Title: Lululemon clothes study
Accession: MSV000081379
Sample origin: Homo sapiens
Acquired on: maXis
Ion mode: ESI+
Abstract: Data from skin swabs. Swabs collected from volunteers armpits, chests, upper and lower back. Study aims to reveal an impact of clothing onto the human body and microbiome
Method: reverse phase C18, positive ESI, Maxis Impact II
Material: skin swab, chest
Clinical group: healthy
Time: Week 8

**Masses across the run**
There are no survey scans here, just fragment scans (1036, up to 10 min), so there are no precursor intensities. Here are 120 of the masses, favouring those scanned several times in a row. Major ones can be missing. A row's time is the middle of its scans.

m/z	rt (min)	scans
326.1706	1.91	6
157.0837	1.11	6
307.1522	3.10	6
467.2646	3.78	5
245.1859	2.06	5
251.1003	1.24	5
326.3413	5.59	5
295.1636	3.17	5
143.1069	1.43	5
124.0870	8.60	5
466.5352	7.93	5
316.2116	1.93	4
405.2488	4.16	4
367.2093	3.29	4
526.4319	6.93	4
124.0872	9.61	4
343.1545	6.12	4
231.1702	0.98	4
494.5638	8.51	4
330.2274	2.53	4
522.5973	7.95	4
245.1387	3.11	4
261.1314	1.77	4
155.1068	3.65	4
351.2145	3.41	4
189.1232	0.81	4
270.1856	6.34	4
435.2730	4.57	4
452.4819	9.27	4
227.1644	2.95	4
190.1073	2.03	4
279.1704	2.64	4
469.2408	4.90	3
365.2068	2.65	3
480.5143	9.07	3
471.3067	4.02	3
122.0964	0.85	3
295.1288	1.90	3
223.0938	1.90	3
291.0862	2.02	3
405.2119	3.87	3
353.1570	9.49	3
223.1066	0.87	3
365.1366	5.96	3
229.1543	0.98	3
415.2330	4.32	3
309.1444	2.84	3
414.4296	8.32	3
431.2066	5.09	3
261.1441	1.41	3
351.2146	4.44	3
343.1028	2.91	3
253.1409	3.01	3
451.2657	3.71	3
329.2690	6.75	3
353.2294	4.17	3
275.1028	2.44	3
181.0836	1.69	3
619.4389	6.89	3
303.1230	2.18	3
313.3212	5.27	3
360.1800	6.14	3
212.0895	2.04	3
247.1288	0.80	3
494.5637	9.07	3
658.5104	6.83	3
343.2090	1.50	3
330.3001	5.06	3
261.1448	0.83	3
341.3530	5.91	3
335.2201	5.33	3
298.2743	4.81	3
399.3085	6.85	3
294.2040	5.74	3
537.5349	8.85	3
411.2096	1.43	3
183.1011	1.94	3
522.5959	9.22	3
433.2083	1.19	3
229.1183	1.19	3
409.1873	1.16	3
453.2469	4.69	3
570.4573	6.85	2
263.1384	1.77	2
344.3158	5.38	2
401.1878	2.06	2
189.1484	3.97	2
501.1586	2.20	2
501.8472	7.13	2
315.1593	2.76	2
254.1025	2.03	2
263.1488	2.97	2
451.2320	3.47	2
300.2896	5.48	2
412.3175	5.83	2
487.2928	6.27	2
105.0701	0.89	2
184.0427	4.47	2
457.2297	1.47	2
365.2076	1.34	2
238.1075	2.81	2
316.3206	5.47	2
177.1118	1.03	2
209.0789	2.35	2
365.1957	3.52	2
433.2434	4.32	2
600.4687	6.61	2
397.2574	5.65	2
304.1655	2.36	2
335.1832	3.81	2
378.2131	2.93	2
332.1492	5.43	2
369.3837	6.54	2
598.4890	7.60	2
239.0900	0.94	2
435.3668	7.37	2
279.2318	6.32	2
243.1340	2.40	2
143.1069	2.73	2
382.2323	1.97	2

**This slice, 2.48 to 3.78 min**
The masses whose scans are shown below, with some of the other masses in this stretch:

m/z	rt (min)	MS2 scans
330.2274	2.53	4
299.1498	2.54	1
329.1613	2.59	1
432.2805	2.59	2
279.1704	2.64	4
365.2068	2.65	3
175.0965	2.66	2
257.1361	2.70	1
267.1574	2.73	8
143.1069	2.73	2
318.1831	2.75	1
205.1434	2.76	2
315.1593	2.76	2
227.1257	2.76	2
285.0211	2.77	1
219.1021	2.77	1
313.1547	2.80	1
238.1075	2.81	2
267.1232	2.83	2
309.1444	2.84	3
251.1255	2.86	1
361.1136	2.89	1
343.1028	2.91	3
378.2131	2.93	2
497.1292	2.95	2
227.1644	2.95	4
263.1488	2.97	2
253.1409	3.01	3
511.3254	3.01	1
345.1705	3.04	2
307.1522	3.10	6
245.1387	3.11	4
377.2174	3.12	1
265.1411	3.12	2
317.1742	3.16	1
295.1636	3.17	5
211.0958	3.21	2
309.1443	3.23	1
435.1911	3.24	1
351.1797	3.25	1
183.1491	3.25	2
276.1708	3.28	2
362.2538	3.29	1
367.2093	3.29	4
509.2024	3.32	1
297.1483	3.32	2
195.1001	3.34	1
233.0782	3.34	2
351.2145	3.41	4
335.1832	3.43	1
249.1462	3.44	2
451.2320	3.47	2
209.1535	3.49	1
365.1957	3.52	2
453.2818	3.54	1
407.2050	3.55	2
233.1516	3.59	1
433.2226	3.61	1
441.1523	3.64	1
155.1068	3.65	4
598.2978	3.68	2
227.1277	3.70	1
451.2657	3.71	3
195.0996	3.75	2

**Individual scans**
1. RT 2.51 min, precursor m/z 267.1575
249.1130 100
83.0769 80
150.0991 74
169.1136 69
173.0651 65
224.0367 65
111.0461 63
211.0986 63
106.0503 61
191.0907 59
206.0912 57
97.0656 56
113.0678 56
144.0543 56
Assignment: Ion formula probably C15H23O4+. A better scan would help confirm this. Some main peaks are unassigned, so the spectrum may be mixed.

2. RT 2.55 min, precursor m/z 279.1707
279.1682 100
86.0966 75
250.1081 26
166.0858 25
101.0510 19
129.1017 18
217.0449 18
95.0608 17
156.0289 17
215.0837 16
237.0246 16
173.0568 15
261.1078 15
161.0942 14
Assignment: Ion formula probably C15H23N2O3+.

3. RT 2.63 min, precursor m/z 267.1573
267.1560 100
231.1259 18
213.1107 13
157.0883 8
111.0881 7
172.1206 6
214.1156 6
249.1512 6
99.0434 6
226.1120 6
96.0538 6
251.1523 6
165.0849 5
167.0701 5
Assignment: Ion formula probably C15H23O4+. A better scan would help confirm this.

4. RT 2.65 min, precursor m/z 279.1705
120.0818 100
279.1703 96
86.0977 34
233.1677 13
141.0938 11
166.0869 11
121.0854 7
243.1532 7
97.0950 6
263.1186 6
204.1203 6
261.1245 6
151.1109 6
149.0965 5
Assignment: Ion C15H23N2O3+, likely [M+H]+ of C15H22N2O3; structure open.
Peak assignments: m/z 86.0977 C5H12N+; m/z 120.0818 C8H10N+; m/z 149.0965 C10H13O+; m/z 151.1109 C10H15O+; m/z 166.0869 C9H12NO2+; m/z 233.1677 C14H21N2O+ loss of CH2O2; m/z 279.1703 C15H23N2O3+ precursor

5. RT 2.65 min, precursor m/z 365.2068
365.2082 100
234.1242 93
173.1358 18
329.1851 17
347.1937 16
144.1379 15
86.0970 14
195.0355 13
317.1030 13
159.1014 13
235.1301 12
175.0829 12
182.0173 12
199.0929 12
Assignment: Mass differences fit 2 H2O to 329.1851. Low-mass fragments fit 86.0970 C5H12N+. Often a marker: 86.0970 (leucine or isoleucine immonium); isomers are possible.

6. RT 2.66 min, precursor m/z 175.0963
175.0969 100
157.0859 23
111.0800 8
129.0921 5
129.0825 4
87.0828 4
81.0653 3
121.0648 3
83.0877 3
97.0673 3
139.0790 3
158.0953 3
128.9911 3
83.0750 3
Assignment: Ion C8H15O4+, likely [M+H]+ of C8H14O4; structure open.
Peak assignments: m/z 111.0800 C7H11O+ loss of CH2O2 + H2O; m/z 121.0648 C8H9O+ loss of 3 H2O; m/z 129.0921 C7H13O2+ loss of CH2O2; m/z 157.0859 C8H13O3+ loss of H2O; m/z 175.0969 C8H15O4+ precursor

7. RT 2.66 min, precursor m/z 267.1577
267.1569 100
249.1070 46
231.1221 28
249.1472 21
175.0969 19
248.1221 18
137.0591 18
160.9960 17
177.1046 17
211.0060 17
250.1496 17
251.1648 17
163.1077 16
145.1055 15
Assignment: Ion formula probably C15H23O4+. A better scan would help confirm this. Some main peaks are unassigned, so the spectrum may be mixed.

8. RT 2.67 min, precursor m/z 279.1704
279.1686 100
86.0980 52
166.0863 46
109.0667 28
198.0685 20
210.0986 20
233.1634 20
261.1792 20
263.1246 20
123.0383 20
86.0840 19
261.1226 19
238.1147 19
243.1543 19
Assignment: The ion is C15H23N2O3+. A better scan would help confirm this.

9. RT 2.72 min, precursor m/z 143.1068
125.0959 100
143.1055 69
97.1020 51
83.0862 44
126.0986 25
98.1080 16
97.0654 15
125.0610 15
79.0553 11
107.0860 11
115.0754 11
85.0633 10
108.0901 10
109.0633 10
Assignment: The ion is C8H15O2+.
Peak assignments: m/z 79.0553 C6H7+; m/z 83.0862 C6H11+ loss of C2H4O2; m/z 85.0633 C5H9O+ loss of C3H6O; m/z 97.0654 C6H9O+ loss of C2H6O; m/z 97.1020 C7H13+ loss of CH2O2; m/z 107.0860 C8H11+ loss of 2 H2O; m/z 109.0633 C7H9O+; m/z 115.0754 C6H11O2+ loss of C2H4; m/z 125.0959 C8H13O+ loss of H2O; m/z 143.1055 C8H15O2+ precursor

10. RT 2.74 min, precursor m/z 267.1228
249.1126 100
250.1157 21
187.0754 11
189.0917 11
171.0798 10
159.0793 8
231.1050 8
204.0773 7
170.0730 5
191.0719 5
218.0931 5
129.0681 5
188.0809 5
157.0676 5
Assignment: The ion is C14H19O5+.
Peak assignments: m/z 129.0681 C10H9+; m/z 159.0793 C11H11O+; m/z 171.0798 C12H11O+; m/z 187.0754 C12H11O2+; m/z 189.0917 C12H13O2+ loss of C2H6O3; m/z 191.0719 C11H11O3+ loss of C3H8O2; m/z 249.1126 C14H17O4+ loss of H2O

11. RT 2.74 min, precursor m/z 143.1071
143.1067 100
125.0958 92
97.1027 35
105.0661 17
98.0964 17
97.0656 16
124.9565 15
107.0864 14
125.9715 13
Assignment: Ion C8H15O2+, likely [M+H]+ of C8H14O2; structure open.
Peak assignments: m/z 97.0656 C6H9O+ loss of C2H6O; m/z 97.1027 C7H13+ loss of CH2O2; m/z 107.0864 C8H11+ loss of 2 H2O; m/z 125.0958 C8H13O+ loss of H2O; m/z 143.1067 C8H15O2+ precursor

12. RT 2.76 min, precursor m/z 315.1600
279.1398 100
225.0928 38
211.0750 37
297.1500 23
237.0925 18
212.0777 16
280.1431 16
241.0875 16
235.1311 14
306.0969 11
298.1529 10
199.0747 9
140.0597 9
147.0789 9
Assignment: The ion is C19H23O4+.
Peak assignments: m/z 147.0789 C10H11O+; m/z 199.0747 C13H11O2+; m/z 211.0750 C14H11O2+; m/z 225.0928 C15H13O2+ loss of C4H10O2; m/z 235.1311 C14H19O3+ loss of C5H4O; m/z 237.0925 C16H13O2+; m/z 241.0875 C15H13O3+ loss of C4H10O; m/z 279.1398 C19H19O2+ loss of 2 H2O; m/z 297.1500 C19H21O3+ loss of H2O

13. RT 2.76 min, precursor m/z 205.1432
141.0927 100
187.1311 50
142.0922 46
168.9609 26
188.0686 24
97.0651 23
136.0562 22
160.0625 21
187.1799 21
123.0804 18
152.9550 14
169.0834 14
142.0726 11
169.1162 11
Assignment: Ion formula probably C10H21O4+.

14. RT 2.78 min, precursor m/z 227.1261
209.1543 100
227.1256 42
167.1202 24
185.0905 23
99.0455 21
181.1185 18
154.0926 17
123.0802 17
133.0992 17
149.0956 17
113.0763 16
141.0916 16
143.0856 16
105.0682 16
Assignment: The ion is C10H20NaO4+. Another ion of the same compound would help confirm this. Some main peaks are unassigned, so the spectrum may be mixed.

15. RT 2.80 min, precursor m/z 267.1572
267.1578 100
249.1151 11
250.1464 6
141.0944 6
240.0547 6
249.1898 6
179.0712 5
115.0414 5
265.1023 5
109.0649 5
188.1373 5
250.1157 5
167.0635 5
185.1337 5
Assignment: Ion formula probably C15H23O4+. A better scan would help confirm this.

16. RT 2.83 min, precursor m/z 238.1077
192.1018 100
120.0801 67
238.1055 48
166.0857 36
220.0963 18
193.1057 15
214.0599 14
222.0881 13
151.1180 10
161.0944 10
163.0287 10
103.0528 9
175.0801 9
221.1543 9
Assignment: Likely N-lactoyl-phenylalanine, CC(O)C(=O)NC(Cc1ccccc1)C(=O)O or a close isomer (C12H15NO4, [M+H]+).
Structure candidates for C12H15NO4 [M+H]+, most likely first: N-lactoyl-phenylalanine, CC(O)C(=O)NC(Cc1ccccc1)C(=O)O (0.43); 2-[(2-methoxyacetyl)amino]-3-phenylpropanoic acid, COCC(=O)NC(Cc1ccccc1)C(=O)O (0.09); not listed (0.48)
Peak assignments: m/z 103.0528 C8H7+; m/z 120.0801 C8H10N+; m/z 161.0944 C11H13O+ loss of CH3NO3; m/z 166.0857 C9H12NO2+ loss of C3H4O2; m/z 192.1018 C11H14NO2+ loss of CH2O2; m/z 220.0963 C12H14NO3+ loss of H2O; m/z 238.1055 C12H16NO4+ precursor

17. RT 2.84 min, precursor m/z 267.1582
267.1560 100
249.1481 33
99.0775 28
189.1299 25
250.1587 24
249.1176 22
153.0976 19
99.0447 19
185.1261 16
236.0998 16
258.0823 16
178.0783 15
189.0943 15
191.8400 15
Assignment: Ion formula probably C15H23O4+. Some main peaks are unassigned, so the spectrum may be mixed.

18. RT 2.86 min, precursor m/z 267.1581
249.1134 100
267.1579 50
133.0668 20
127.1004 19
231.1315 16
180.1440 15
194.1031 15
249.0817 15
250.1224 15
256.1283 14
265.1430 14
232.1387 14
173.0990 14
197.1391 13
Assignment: Ion formula probably C15H23O4+. A better scan would help confirm this. Some main peaks are unassigned, so the spectrum may be mixed.

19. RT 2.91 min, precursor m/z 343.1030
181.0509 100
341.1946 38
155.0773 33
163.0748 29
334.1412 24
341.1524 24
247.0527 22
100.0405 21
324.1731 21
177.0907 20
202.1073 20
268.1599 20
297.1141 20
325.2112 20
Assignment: Ion formula probably C15H19O9+. A better scan would help confirm this. Some main peaks are unassigned, so the spectrum may be mixed.

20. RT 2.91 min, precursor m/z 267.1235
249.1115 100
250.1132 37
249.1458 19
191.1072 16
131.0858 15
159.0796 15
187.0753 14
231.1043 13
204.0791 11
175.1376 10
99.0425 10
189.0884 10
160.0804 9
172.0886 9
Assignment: Ion formula probably C14H19O5+.
Peak assignments: m/z 99.0425 C5H7O2+; m/z 131.0858 C10H11+; m/z 159.0796 C11H11O+; m/z 187.0753 C12H11O2+; m/z 191.1072 C12H15O2+ loss of C2H4O3; m/z 231.1043 C14H15O3+ loss of 2 H2O; m/z 249.1115 C14H17O4+ loss of H2O

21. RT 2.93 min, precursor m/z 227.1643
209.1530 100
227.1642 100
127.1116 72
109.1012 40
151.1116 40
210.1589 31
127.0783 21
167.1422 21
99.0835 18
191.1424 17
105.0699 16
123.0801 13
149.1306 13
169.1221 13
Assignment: Ion C13H23O3+, likely [M+H]+ of C13H22O3; structure open.
Peak assignments: m/z 105.0699 C8H9+; m/z 109.1012 C8H13+; m/z 123.0801 C8H11O+; m/z 127.1116 C8H15O+; m/z 151.1116 C10H15O+ loss of C3H8O2; m/z 167.1422 C11H19O+ loss of C2H4O2; m/z 169.1221 C10H17O2+ loss of C3H6O; m/z 191.1424 C13H19O+ loss of 2 H2O; m/z 209.1530 C13H21O2+ loss of H2O; m/z 227.1642 C13H23O3+ precursor

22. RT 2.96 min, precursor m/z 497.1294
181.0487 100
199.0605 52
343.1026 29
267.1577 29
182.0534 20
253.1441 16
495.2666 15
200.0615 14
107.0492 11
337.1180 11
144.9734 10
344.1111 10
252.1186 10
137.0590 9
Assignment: Ion formula probably C22H25O13+.
Peak assignments: m/z 107.0492 C7H7O+; m/z 137.0590 C8H9O2+; m/z 181.0487 C9H9O4+; m/z 199.0605 C9H11O5+; m/z 253.1441 C14H21O4+; m/z 343.1026 C15H19O9+

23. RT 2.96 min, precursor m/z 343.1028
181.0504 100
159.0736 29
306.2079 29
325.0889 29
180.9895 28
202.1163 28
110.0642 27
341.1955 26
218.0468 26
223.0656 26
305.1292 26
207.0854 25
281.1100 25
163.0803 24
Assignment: Ion formula probably C15H19O9+. A better scan would help confirm this. Some main peaks are unassigned, so the spectrum may be mixed.

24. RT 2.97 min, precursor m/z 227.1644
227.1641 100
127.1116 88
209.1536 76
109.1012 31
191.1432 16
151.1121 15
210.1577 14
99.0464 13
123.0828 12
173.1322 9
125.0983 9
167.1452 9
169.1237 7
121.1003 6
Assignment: The ion is C13H23O3+.
Peak assignments: m/z 109.1012 C8H13+; m/z 121.1003 C9H13+; m/z 127.1116 C8H15O+; m/z 151.1121 C10H15O+ loss of C3H8O2; m/z 169.1237 C10H17O2+ loss of C3H6O; m/z 173.1322 C13H17+ loss of 3 H2O; m/z 191.1432 C13H19O+ loss of 2 H2O; m/z 209.1536 C13H21O2+ loss of H2O; m/z 227.1641 C13H23O3+ precursor

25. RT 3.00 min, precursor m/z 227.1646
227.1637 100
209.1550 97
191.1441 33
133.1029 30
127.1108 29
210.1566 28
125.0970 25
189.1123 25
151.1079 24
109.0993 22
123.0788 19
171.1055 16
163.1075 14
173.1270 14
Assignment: The ion is C13H23O3+.

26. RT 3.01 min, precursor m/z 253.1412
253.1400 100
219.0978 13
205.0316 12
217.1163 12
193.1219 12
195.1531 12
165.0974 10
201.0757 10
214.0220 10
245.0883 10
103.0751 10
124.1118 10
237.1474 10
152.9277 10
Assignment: Ion formula probably C12H22NaO4+. A better scan would help confirm this.

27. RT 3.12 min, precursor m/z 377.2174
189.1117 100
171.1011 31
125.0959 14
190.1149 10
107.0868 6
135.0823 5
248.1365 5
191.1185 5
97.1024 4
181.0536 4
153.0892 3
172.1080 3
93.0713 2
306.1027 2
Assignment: The ion is C18H33O8+. Class: Fatty Acyls.
Peak assignments: m/z 97.1024 C7H13+; m/z 107.0868 C8H11+; m/z 125.0959 C8H13O+; m/z 135.0823 C9H11O+; m/z 171.1011 C9H15O3+; m/z 189.1117 C9H17O4+

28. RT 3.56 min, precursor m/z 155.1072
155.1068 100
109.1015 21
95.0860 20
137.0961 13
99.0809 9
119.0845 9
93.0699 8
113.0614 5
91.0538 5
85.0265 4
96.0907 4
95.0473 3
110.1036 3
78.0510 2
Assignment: The ion is C9H15O2+.
Peak assignments: m/z 91.0538 C7H7+; m/z 93.0699 C7H9+ loss of C2H6O2; m/z 95.0473 C6H7O+ loss of C3H8O; m/z 95.0860 C7H11+ loss of C2H4O2; m/z 99.0809 C6H11O+ loss of C3H4O; m/z 109.1015 C8H13+ loss of CH2O2; m/z 113.0614 C6H9O2+ loss of C3H6; m/z 119.0845 C9H11+ loss of 2 H2O; m/z 137.0961 C9H13O+ loss of H2O; m/z 155.1068 C9H15O2+ precursor

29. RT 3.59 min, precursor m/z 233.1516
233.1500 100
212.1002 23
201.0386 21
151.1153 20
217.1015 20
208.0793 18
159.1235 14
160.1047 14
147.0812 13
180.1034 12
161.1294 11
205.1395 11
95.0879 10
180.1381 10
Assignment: The ion is C13H22NaO2+. Another ion of the same compound would help confirm this.

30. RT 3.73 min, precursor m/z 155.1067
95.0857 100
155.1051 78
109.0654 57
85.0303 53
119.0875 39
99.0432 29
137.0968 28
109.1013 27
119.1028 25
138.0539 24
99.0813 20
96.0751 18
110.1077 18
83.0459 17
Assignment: The ion is C9H15O2+.
Peak assignments: m/z 85.0303 C4H5O2+ loss of C5H10; m/z 95.0857 C7H11+ loss of C2H4O2; m/z 99.0432 C5H7O2+ loss of C4H8; m/z 99.0813 C6H11O+ loss of C3H4O; m/z 109.0654 C7H9O+ loss of C2H6O; m/z 109.1013 C8H13+ loss of CH2O2; m/z 137.0968 C9H13O+ loss of H2O; m/z 155.1051 C9H15O2+ precursor

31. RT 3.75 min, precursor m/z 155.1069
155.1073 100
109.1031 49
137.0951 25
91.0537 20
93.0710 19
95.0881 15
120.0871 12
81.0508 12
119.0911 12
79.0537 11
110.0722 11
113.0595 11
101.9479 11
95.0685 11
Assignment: The ion is C9H15O2+.
Structure candidates for C9H14O2 [M+H]+, most likely first: 6-but-3-enyloxan-2-one, C=CCCC1CCCC(=O)O1 (0.06); (2-Hydroxymethyl-cyclohexyl)-acetic acid lactone, O=C1CC2CCCCC2CO1 (0.04); 2,2-Dimethyl-1-oxaspiro[2.5]octan-4-one, CC1(C)OC12CCCCC2=O (0.04); not listed (0.86)
Peak assignments: m/z 79.0537 C6H7+ loss of C3H8O2; m/z 91.0537 C7H7+; m/z 93.0710 C7H9+ loss of C2H6O2; m/z 109.1031 C8H13+ loss of CH2O2; m/z 113.0595 C6H9O2+ loss of C3H6; m/z 137.0951 C9H13O+ loss of H2O; m/z 155.1073 C9H15O2+ precursor

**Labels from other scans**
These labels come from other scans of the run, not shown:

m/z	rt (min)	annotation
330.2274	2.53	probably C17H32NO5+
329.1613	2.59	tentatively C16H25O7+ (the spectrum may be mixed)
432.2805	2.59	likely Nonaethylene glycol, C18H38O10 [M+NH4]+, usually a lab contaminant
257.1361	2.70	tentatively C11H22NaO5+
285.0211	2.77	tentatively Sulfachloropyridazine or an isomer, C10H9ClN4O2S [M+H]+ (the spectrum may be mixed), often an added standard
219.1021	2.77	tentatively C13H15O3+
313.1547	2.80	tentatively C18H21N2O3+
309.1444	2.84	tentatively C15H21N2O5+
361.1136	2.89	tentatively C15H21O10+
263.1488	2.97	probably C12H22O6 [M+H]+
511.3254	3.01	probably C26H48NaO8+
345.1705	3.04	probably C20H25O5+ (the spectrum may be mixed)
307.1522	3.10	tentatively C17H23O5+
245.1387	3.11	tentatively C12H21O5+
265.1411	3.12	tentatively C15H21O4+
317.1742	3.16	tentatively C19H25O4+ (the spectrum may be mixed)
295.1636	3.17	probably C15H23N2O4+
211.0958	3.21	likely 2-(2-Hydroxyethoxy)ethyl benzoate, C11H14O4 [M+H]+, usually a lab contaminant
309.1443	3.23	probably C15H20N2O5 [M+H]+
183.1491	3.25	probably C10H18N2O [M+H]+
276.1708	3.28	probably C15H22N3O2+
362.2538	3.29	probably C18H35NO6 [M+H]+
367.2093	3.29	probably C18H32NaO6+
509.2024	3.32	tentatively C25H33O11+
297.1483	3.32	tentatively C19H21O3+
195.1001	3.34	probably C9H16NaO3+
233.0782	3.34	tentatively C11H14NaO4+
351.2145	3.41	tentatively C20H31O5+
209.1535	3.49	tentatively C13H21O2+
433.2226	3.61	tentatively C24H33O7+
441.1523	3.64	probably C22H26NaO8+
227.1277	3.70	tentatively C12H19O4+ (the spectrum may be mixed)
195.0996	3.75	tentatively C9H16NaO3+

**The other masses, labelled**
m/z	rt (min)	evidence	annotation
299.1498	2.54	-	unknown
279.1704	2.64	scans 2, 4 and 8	probably C15H22N2O3 [M+H]+
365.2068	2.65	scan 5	unknown
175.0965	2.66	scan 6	probably C8H14O4 [M+H]+
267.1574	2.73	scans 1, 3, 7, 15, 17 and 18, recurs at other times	tentatively C15H23O4+ (the spectrum may be mixed) (perhaps background, or a peak's tail)
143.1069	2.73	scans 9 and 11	probably C8H14O2 [M+H]+
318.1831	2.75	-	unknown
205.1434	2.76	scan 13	tentatively C10H21O4+
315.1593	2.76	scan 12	C19H23O4+
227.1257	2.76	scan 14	probably C10H20NaO4+ (the spectrum may be mixed)
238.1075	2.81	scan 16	likely N-lactoyl-phenylalanine or an isomer, C12H15NO4 [M+H]+
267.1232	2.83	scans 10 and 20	C14H19O5+
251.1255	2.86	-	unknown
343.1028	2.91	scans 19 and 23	tentatively C15H19O9+ (the spectrum may be mixed)
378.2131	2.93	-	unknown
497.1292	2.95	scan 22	tentatively C22H25O13+
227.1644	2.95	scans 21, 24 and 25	probably C13H22O3 [M+H]+
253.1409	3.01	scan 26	tentatively C12H22NaO4+
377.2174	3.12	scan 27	C18H33O8+
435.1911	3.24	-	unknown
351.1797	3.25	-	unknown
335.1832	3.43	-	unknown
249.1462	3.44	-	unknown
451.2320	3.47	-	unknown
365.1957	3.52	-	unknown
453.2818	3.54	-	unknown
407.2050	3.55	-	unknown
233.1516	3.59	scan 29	probably C13H22NaO2+
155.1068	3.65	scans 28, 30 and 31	C9H15O2+
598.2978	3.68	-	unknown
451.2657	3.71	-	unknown